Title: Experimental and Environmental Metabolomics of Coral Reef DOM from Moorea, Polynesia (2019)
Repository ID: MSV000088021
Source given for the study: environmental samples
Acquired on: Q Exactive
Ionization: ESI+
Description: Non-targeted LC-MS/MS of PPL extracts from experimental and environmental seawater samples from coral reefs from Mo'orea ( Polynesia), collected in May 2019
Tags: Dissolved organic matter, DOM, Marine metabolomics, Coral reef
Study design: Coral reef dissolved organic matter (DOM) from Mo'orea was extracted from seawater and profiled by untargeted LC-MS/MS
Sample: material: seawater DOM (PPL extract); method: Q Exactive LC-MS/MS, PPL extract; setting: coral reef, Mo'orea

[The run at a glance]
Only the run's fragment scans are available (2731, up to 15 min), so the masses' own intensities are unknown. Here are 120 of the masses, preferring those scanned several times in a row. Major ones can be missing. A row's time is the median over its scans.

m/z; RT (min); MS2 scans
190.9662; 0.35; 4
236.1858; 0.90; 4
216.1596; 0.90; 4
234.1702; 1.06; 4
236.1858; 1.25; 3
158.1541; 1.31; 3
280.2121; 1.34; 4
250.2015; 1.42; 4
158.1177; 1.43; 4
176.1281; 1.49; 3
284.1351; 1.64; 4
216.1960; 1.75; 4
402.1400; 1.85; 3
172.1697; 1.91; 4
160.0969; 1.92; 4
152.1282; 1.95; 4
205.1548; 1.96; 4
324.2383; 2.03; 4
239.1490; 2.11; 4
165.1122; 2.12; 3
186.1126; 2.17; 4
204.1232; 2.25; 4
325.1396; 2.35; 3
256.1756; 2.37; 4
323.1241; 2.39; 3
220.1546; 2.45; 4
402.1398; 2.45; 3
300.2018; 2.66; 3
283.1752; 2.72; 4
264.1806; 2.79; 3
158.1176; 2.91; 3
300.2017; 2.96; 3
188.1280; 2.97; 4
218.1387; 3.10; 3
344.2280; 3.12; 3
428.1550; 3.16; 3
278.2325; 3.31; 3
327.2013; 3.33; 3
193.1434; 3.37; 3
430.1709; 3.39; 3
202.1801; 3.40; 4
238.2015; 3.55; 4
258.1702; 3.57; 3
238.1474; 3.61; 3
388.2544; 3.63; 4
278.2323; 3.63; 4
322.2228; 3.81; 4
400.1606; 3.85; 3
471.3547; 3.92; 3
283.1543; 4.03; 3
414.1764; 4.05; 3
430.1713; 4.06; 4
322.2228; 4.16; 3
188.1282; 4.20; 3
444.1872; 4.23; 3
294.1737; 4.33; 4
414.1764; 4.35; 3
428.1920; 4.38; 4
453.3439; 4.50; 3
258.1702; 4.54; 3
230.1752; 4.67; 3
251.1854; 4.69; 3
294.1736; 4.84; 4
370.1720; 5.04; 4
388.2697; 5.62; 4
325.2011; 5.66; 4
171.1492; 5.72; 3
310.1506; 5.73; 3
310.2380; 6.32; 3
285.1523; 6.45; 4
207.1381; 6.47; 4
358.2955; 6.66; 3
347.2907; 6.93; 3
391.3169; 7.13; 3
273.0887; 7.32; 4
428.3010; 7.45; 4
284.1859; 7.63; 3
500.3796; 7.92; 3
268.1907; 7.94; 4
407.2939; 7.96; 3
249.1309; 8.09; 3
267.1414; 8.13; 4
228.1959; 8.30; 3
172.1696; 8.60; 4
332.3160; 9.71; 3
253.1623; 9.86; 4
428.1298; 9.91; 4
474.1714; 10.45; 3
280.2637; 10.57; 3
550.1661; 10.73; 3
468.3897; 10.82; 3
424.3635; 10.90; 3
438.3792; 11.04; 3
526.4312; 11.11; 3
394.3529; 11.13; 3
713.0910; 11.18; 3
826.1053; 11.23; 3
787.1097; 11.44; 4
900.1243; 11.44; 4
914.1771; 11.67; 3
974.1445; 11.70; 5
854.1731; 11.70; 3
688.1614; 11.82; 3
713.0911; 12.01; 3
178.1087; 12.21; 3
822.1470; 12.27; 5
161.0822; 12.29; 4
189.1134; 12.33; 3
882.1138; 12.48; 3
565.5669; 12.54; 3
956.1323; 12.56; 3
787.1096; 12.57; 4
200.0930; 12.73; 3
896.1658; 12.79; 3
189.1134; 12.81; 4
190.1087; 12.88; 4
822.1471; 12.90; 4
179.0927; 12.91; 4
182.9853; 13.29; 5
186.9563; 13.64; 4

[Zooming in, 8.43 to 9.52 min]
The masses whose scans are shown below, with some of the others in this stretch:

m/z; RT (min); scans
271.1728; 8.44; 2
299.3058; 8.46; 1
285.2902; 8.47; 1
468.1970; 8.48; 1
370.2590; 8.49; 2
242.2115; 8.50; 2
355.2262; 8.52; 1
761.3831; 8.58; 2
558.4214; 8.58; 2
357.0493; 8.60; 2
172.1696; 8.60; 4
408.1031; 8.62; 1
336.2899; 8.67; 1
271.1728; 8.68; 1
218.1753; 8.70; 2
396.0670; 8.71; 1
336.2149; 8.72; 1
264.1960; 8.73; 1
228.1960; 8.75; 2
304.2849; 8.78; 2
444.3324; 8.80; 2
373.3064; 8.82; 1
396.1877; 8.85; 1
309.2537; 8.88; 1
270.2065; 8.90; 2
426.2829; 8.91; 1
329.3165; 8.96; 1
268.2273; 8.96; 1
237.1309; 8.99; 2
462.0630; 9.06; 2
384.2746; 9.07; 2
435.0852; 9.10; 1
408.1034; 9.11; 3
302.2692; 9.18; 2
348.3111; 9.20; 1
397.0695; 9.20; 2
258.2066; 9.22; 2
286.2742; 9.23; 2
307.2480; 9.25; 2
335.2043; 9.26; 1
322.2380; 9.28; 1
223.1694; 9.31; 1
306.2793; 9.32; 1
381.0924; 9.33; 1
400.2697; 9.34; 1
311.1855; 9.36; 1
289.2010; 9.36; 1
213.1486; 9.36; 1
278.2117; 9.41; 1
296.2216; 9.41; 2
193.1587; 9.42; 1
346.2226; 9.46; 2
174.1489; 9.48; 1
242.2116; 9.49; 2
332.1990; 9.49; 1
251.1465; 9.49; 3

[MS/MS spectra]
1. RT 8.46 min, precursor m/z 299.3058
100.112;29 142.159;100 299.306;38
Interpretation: [M+H]+ of C18H38N2O; best candidate, uncertain: N,N-dibutyl-2-(dibutylamino)acetamide, CCCCN(CCCC)CC(=O)N(CCCC)CCCC. Class: Carboxylic acids and derivatives.
Peak formulas, by exact mass: 299.306 = precursor; 142.159 = C9H20N+; 100.112 = C6H14N+
Candidates for C18H38N2O [M+H]+, with the chance of each: N,N-dibutyl-2-(dibutylamino)acetamide, CCCCN(CCCC)CC(=O)N(CCCC)CCCC 54%; none of these 46%

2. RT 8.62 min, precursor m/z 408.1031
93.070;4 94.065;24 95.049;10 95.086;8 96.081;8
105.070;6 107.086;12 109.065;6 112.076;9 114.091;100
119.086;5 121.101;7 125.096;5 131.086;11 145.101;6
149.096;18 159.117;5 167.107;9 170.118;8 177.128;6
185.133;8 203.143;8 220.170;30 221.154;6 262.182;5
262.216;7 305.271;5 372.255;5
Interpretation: Low-mass fragments fit 170.118 C9H16NO2+, 167.107 C10H15O2+, 149.096 C10H13O+, 145.101 C11H13+, 131.086 C10H11+, 125.096 C8H13O+, 119.086 C9H11+, 114.091 C6H12NO+, 112.076 C6H10NO+, 109.065 C7H9O+, 107.086 C8H11+, 105.070 C8H9+, 96.081 C6H10N+, 95.086 C7H11+, 95.049 C6H7O+, 94.065 C6H8N+.

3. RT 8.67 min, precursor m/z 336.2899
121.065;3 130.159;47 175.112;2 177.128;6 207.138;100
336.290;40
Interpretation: Ion formula C21H38NO2+; adduct and structure open.
Peak formulas, by exact mass: 336.290 = precursor; 207.138 = C13H19O2+; 177.128 = C12H17O+; 130.159 = C8H20N+

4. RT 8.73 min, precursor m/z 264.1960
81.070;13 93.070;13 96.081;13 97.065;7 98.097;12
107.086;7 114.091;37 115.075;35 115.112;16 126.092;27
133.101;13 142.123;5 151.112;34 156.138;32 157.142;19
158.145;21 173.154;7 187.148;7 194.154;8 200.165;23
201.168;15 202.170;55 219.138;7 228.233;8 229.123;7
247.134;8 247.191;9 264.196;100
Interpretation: Ion formula C16H26NO2+; adduct and structure open.
Peak formulas, by exact mass: 264.196 = precursor; 219.138 = C14H19O2+ (loss of C2H7N); 200.165 = C11H22NO2+ (loss of C5H4); 194.154 = C12H20NO+ (loss of C4H6O); 187.148 = C14H19+ (loss of C2H7NO2); 173.154 = C10H21O2+ (loss of C6H5N); 156.138 = C9H18NO+; 151.112 = C10H15O+; 142.123 = C8H16NO+; 133.101 = C10H13+; 126.092 = C7H12NO+; 115.112 = C7H15O+; 115.075 = C6H11O2+; 114.091 = C6H12NO+; 107.086 = C8H11+; 98.097 = C6H12N+; 97.065 = C6H9O+; 96.081 = C6H10N+; 93.070 = C7H9+; 81.070 = C6H9+

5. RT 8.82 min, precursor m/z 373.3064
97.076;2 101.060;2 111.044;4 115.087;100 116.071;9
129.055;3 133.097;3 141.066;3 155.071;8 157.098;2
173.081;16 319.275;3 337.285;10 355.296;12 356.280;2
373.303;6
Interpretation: Likely formula C20H40N2O4 ([M+H]+, ion C20H41N2O4+). Class: Carboxylic acids and derivatives.
Peak formulas, by exact mass: 373.303 = precursor; 355.296 = C20H39N2O3+ (loss of H2O); 337.285 = C20H37N2O2+ (loss of 2 H2O); 173.081 = C8H13O4+; 155.071 = C8H11O3+; 116.071 = C5H10NO2+; 115.087 = C5H11N2O+; 111.044 = C6H7O2+

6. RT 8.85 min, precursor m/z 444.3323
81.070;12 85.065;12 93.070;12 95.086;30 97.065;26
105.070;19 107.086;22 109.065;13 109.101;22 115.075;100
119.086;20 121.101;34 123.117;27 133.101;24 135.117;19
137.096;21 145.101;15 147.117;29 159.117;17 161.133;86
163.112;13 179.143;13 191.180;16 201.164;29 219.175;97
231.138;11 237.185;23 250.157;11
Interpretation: Likely formula C24H42O6 ([M+NH4]+, ion C24H46NO6+).
Peak formulas, by exact mass: 237.185 = C15H25O2+; 231.138 = C15H19O2+; 219.175 = C15H23O+; 201.164 = C15H21+; 191.180 = C14H23+; 179.143 = C12H19O+; 163.112 = C11H15O+; 161.133 = C12H17+; 159.117 = C12H15+; 147.117 = C11H15+; 145.101 = C11H13+; 137.096 = C9H13O+; 135.117 = C10H15+; 133.101 = C10H13+; 123.117 = C9H15+; 119.086 = C9H11+; 115.075 = C6H11O2+; 109.101 = C8H13+; 109.065 = C7H9O+; 107.086 = C8H11+; 105.070 = C8H9+; 97.065 = C6H9O+; 95.086 = C7H11+; 93.070 = C7H9+; 85.065 = C5H9O+; 81.070 = C6H9+

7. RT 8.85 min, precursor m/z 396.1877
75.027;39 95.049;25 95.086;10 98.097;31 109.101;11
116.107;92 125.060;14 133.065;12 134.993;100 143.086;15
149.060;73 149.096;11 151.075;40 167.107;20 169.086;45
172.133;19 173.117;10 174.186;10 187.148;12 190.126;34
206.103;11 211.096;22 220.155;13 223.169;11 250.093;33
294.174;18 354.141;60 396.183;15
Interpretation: Precursor loses C3H6 to 354.141. Ranked ion formulas (unconfirmed): C17H34NO5S2+ 0.65. Top candidate: [M+H]+ of C17H33NO5S2. Assuming C17H34NO5S2+: fragment formulas: 354.141 C14H28NO5S2+, 294.174 C13H28NO4S+, 250.093 C10H20NO2S2+, 223.169 C14H23O2+, 220.155 C10H22NO4+, 211.096 C11H15O4+, 190.126 C9H20NOS+, 187.148 C14H19+, 174.186 C10H24NO+, 173.117 C9H17O3+, 172.133 C9H18NO2+, 169.086 C9H13O3+, 167.107 C10H15O2+, 151.075 C9H11O2+, 149.096 C10H13O+, 149.060 C9H9O2+, 143.086 C11H11+, 134.993 C4H7OS2+, 133.065 C9H9O+, 125.060 C7H9O2+, 116.107 C6H14NO+, 109.101 C8H13+, 98.097 C6H12N+, 95.086 C7H11+, 95.049 C6H7O+, 75.027 C3H7S+.

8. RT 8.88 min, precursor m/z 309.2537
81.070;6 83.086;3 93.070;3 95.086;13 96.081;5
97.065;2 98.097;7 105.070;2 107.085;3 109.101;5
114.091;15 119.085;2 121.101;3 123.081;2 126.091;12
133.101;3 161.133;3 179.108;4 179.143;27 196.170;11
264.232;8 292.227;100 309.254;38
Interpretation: Ion formula C18H33N2O2+; adduct and structure open.
Peak formulas, by exact mass: 309.254 = precursor; 292.227 = C18H30NO2+ (loss of NH3); 264.232 = C17H30NO+ (loss of CH3NO); 196.170 = C12H22NO+; 179.143 = C12H19O+; 126.091 = C7H12NO+; 114.091 = C6H12NO+; 109.101 = C8H13+; 98.097 = C6H12N+; 96.081 = C6H10N+; 95.086 = C7H11+; 81.070 = C6H9+

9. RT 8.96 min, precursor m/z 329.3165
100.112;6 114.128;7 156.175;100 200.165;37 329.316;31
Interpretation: Likely formula C19H40N2O2 ([M+H]+, ion C19H41N2O2+). Class: Carboxylic acids and derivatives.
Peak formulas, by exact mass: 329.316 = precursor; 200.165 = C11H22NO2+; 156.175 = C10H22N+; 114.128 = C7H16N+; 100.112 = C6H14N+

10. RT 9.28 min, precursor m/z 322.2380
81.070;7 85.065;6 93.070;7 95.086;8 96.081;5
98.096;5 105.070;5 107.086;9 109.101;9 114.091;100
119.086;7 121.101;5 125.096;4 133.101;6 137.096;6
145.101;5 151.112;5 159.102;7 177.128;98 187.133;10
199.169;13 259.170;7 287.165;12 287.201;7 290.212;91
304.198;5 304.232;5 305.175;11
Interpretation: Ion formula C19H32NO3+; adduct and structure open.
Peak formulas, by exact mass: 290.212 = C18H28NO2+ (loss of CH4O); 287.201 = C19H27O2+ (loss of H2O + NH3); 259.170 = C17H23O2+; 199.169 = C12H23O2+; 187.133 = C10H19O3+; 177.128 = C12H17O+; 159.102 = C8H15O3+; 151.112 = C10H15O+; 145.101 = C11H13+; 137.096 = C9H13O+; 133.101 = C10H13+; 125.096 = C8H13O+; 119.086 = C9H11+; 114.091 = C6H12NO+; 109.101 = C8H13+; 107.086 = C8H11+; 105.070 = C8H9+; 98.096 = C6H12N+; 96.081 = C6H10N+; 95.086 = C7H11+; 93.070 = C7H9+; 85.065 = C5H9O+; 81.070 = C6H9+

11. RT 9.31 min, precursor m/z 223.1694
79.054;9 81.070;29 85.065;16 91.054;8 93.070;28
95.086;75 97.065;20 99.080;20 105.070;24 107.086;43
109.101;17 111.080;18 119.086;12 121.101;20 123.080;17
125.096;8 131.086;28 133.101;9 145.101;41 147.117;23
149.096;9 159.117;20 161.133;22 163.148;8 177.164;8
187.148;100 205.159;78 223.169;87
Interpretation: Level 3: related to the [M+H-H2O]+ ion of 5-hydroxyculmorin, CC1(C)C(O)CCC2(C)C3C(O)CC2(C)C(O)C31, with -CH2 (-14.0157 Da). (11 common, 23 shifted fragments) Ion formula C14H23O2+.
Peak formulas, by exact mass: 223.169 = precursor; 205.159 = C14H21O+ (loss of H2O); 187.148 = C14H19+ (loss of 2 H2O); 177.164 = C13H21+ (loss of CH2O2); 163.148 = C12H19+ (loss of C2H4O2); 161.133 = C12H17+ (loss of C2H6O2); 159.117 = C12H15+; 149.096 = C10H13O+ (loss of C4H10O); 147.117 = C11H15+ (loss of C3H8O2); 145.101 = C11H13+; 133.101 = C10H13+ (loss of C4H10O2); 125.096 = C8H13O+ (loss of C6H10O); 123.080 = C8H11O+; 119.086 = C9H11+; 111.080 = C7H11O+; 109.101 = C8H13+; 107.086 = C8H11+; 105.070 = C8H9+; 99.080 = C6H11O+; 97.065 = C6H9O+; 95.086 = C7H11+; 93.070 = C7H9+; 91.054 = C7H7+; 85.065 = C5H9O+; 81.070 = C6H9+; 79.054 = C6H7+

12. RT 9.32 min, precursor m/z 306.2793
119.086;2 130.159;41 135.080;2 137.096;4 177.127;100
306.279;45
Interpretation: Likely formula C20H35NO ([M+H]+, ion C20H36NO+).
Peak formulas, by exact mass: 306.279 = precursor; 177.127 = C12H17O+; 130.159 = C8H20N+
Candidates for C20H35NO [M+H]+, with the chance of each: 2-tert-butyl-6-[(dibutylamino)methyl]-4-methylphenol, CCCCN(CCCC)Cc1cc(C)cc(C(C)(C)C)c1O 34%; 2-tert-butyl-4-[(dibutylamino)methyl]-6-methylphenol, CCCCN(CCCC)Cc1cc(C)c(O)c(C(C)(C)C)c1 4%; none of these 62%

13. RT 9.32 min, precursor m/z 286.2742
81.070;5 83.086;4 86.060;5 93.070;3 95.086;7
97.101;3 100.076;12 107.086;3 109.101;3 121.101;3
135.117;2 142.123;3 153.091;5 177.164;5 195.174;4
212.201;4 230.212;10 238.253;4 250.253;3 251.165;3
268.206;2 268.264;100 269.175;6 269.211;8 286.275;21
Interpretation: Likely formula C17H35NO2 ([M+H]+, ion C17H36NO2+).
Peak formulas, by exact mass: 286.275 = precursor; 268.264 = C17H34NO+ (loss of H2O); 238.253 = C16H32N+ (loss of CH4O2); 230.212 = C13H28NO2+ (loss of C4H8); 100.076 = C5H10NO+; 95.086 = C7H11+; 86.060 = C4H8NO+; 81.070 = C6H9+

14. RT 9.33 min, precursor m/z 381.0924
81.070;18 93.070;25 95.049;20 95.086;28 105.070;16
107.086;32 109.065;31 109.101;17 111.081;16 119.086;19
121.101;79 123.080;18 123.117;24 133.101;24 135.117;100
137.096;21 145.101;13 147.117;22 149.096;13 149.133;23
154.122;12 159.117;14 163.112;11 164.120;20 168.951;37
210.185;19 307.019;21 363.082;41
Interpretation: Precursor loses H2O to 363.082. Ranked ion formulas (unconfirmed): C16H17N2O9+ 0.57; C16H22BrN4O2+ 0.15. Top candidate: [M+H]+ of C16H16N2O9. Assuming C16H17N2O9+: peaks explained: 363.082 C16H15N2O8+, 159.117 C12H15+, 149.096 C10H13O+, 145.101 C11H13+, 137.096 C9H13O+, 133.101 C10H13+, 123.080 C8H11O+, 119.086 C9H11+, 111.081 C7H11O+, 109.101 C8H13+, 109.065 C7H9O+, 107.086 C8H11+, 105.070 C8H9+, 95.086 C7H11+, 95.049 C6H7O+, 93.070 C7H9+, 81.070 C6H9+.

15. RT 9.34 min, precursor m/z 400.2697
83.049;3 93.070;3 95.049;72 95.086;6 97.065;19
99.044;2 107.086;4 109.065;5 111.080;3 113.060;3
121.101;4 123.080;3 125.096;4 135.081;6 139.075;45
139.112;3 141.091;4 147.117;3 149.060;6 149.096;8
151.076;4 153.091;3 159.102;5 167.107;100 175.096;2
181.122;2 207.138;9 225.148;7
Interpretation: Ion formula C21H38NO6+; adduct and structure open.
Peak formulas, by exact mass: 225.148 = C13H21O3+; 207.138 = C13H19O2+; 167.107 = C10H15O2+; 159.102 = C8H15O3+; 149.096 = C10H13O+; 149.060 = C9H9O2+; 139.075 = C8H11O2+; 135.081 = C9H11O+; 125.096 = C8H13O+; 109.065 = C7H9O+; 97.065 = C6H9O+; 95.086 = C7H11+; 95.049 = C6H7O+

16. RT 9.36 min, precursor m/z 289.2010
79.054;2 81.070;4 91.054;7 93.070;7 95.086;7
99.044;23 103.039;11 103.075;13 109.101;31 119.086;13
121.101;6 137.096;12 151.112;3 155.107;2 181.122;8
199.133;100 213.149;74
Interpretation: Likely formula C15H28O5 ([M+H]+, ion C15H29O5+).
Peak formulas, by exact mass: 213.149 = C12H21O3+ (loss of C3H8O2); 199.133 = C11H19O3+ (loss of C4H10O2); 137.096 = C9H13O+; 119.086 = C9H11+; 109.101 = C8H13+; 103.075 = C5H11O2+; 103.039 = C4H7O3+; 99.044 = C5H7O2+; 95.086 = C7H11+; 93.070 = C7H9+; 91.054 = C7H7+; 81.070 = C6H9+

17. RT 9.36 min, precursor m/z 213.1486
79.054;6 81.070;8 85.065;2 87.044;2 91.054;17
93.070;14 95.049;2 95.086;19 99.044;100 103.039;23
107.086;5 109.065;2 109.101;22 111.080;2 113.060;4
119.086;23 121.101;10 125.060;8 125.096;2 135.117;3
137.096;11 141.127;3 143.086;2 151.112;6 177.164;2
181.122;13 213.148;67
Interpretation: Ion formula C12H21O3+; adduct and structure open.
Peak formulas, by exact mass: 213.148 = precursor; 181.122 = C11H17O2+ (loss of CH4O); 151.112 = C10H15O+ (loss of C2H6O2); 137.096 = C9H13O+ (loss of C3H8O2); 125.060 = C7H9O2+ (loss of C5H12O); 119.086 = C9H11+; 109.101 = C8H13+; 107.086 = C8H11+; 103.039 = C4H7O3+; 99.044 = C5H7O2+; 95.086 = C7H11+; 93.070 = C7H9+; 91.054 = C7H7+; 81.070 = C6H9+; 79.054 = C6H7+

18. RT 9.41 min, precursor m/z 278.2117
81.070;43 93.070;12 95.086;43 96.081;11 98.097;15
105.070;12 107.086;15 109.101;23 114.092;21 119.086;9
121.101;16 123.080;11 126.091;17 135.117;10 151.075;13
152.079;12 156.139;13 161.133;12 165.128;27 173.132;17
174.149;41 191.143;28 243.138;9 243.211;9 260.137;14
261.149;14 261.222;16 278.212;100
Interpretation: Ion formula C17H28NO2+; adduct and structure open. This scan alone may not settle the call.
Peak formulas, by exact mass: 278.212 = precursor; 191.143 = C13H19O+ (loss of C4H9NO); 174.149 = C9H20NO2+; 173.132 = C13H17+; 165.128 = C11H17O+; 161.133 = C12H17+; 156.139 = C9H18NO+; 151.075 = C9H11O2+; 135.117 = C10H15+; 123.080 = C8H11O+; 119.086 = C9H11+; 109.101 = C8H13+; 107.086 = C8H11+; 105.070 = C8H9+; 95.086 = C7H11+; 93.070 = C7H9+; 81.070 = C6H9+

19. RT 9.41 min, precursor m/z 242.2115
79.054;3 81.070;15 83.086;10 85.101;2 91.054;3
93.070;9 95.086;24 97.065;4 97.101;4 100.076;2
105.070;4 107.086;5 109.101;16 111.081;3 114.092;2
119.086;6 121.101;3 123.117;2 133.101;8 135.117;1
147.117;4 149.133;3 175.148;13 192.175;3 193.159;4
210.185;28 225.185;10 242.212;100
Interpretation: Ion formula C14H28NO2+; adduct and structure open.
Peak formulas, by exact mass: 242.212 = precursor; 225.185 = C14H25O2+ (loss of NH3); 210.185 = C13H24NO+ (loss of CH4O); 193.159 = C13H21O+; 192.175 = C13H22N+; 175.148 = C13H19+; 149.133 = C11H17+; 147.117 = C11H15+; 133.101 = C10H13+; 123.117 = C9H15+; 119.086 = C9H11+; 114.092 = C6H12NO+; 111.081 = C7H11O+; 109.101 = C8H13+; 107.086 = C8H11+; 105.070 = C8H9+; 100.076 = C5H10NO+; 97.101 = C7H13+; 97.065 = C6H9O+; 95.086 = C7H11+; 93.070 = C7H9+; 91.054 = C7H7+; 85.101 = C6H13+; 83.086 = C6H11+; 81.070 = C6H9+; 79.054 = C6H7+

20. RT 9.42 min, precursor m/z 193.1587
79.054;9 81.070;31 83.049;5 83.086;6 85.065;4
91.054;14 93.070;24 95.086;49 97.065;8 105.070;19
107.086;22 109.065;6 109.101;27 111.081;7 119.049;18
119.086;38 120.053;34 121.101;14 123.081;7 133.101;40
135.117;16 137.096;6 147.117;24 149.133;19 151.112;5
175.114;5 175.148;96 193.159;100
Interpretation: Ion formula C13H21O+; adduct and structure open. Possibly formed in the source.
Peak formulas, by exact mass: 193.159 = precursor; 175.148 = C13H19+ (loss of H2O); 151.112 = C10H15O+ (loss of C3H6); 149.133 = C11H17+ (loss of C2H4O); 147.117 = C11H15+ (loss of C2H6O); 137.096 = C9H13O+ (loss of C4H8); 135.117 = C10H15+ (loss of C3H6O); 133.101 = C10H13+ (loss of C3H8O); 123.081 = C8H11O+ (loss of C5H10); 119.086 = C9H11+ (loss of C4H10O); 111.081 = C7H11O+ (loss of C6H10); 109.101 = C8H13+ (loss of C5H8O); 109.065 = C7H9O+ (loss of C6H12); 107.086 = C8H11+ (loss of C5H10O); 105.070 = C8H9+ (loss of C5H12O); 97.065 = C6H9O+ (loss of C7H12); 95.086 = C7H11+ (loss of C6H10O); 93.070 = C7H9+; 91.054 = C7H7+; 85.065 = C5H9O+; 83.086 = C6H11+; 83.049 = C5H7O+; 81.070 = C6H9+; 79.054 = C6H7+

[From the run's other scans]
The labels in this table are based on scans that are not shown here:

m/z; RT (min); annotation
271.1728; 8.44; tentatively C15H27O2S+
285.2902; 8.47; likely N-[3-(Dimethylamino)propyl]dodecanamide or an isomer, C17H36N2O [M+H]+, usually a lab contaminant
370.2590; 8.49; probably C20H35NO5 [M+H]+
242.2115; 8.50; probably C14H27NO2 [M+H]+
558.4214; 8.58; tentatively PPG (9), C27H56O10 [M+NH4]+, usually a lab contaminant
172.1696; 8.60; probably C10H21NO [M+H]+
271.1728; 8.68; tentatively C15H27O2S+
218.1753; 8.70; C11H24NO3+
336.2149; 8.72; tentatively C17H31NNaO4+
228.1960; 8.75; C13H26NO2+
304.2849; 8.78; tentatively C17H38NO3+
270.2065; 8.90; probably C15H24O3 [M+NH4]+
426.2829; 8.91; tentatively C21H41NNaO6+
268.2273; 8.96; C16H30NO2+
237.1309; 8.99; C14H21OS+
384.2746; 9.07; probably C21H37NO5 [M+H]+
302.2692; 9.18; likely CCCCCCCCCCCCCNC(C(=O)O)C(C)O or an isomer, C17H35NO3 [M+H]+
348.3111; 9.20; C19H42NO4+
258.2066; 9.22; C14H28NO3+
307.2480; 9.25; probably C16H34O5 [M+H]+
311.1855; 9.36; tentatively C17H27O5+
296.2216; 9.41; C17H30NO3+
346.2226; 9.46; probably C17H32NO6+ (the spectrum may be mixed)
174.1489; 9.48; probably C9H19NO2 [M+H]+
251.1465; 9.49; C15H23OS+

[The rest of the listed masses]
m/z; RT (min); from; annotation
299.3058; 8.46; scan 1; tentatively N,N-dibutyl-2-(dibutylamino)acetamide, C18H38N2O [M+H]+
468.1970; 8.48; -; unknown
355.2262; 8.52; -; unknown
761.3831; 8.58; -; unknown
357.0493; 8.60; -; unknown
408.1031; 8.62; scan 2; unknown
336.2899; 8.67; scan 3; C21H38NO2+
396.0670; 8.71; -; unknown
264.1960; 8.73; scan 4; C16H26NO2+
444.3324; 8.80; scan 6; probably C24H42O6 [M+NH4]+
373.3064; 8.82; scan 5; probably C20H40N2O4 [M+H]+
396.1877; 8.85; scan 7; unknown
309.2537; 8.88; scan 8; C18H33N2O2+
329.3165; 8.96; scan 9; probably C19H40N2O2 [M+H]+
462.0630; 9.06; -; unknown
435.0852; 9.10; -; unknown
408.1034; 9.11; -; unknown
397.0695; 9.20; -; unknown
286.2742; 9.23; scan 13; probably C17H35NO2 [M+H]+
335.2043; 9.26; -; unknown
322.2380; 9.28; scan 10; C19H32NO3+
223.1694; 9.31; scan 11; C14H23O2+
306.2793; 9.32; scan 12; probably C20H35NO [M+H]+
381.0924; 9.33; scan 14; unknown
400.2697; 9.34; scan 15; C21H38NO6+
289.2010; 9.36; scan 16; probably C15H28O5 [M+H]+
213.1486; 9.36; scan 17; C12H21O3+
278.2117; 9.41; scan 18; probably C17H28NO2+
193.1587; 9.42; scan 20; C13H21O+
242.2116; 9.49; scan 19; C14H28NO2+
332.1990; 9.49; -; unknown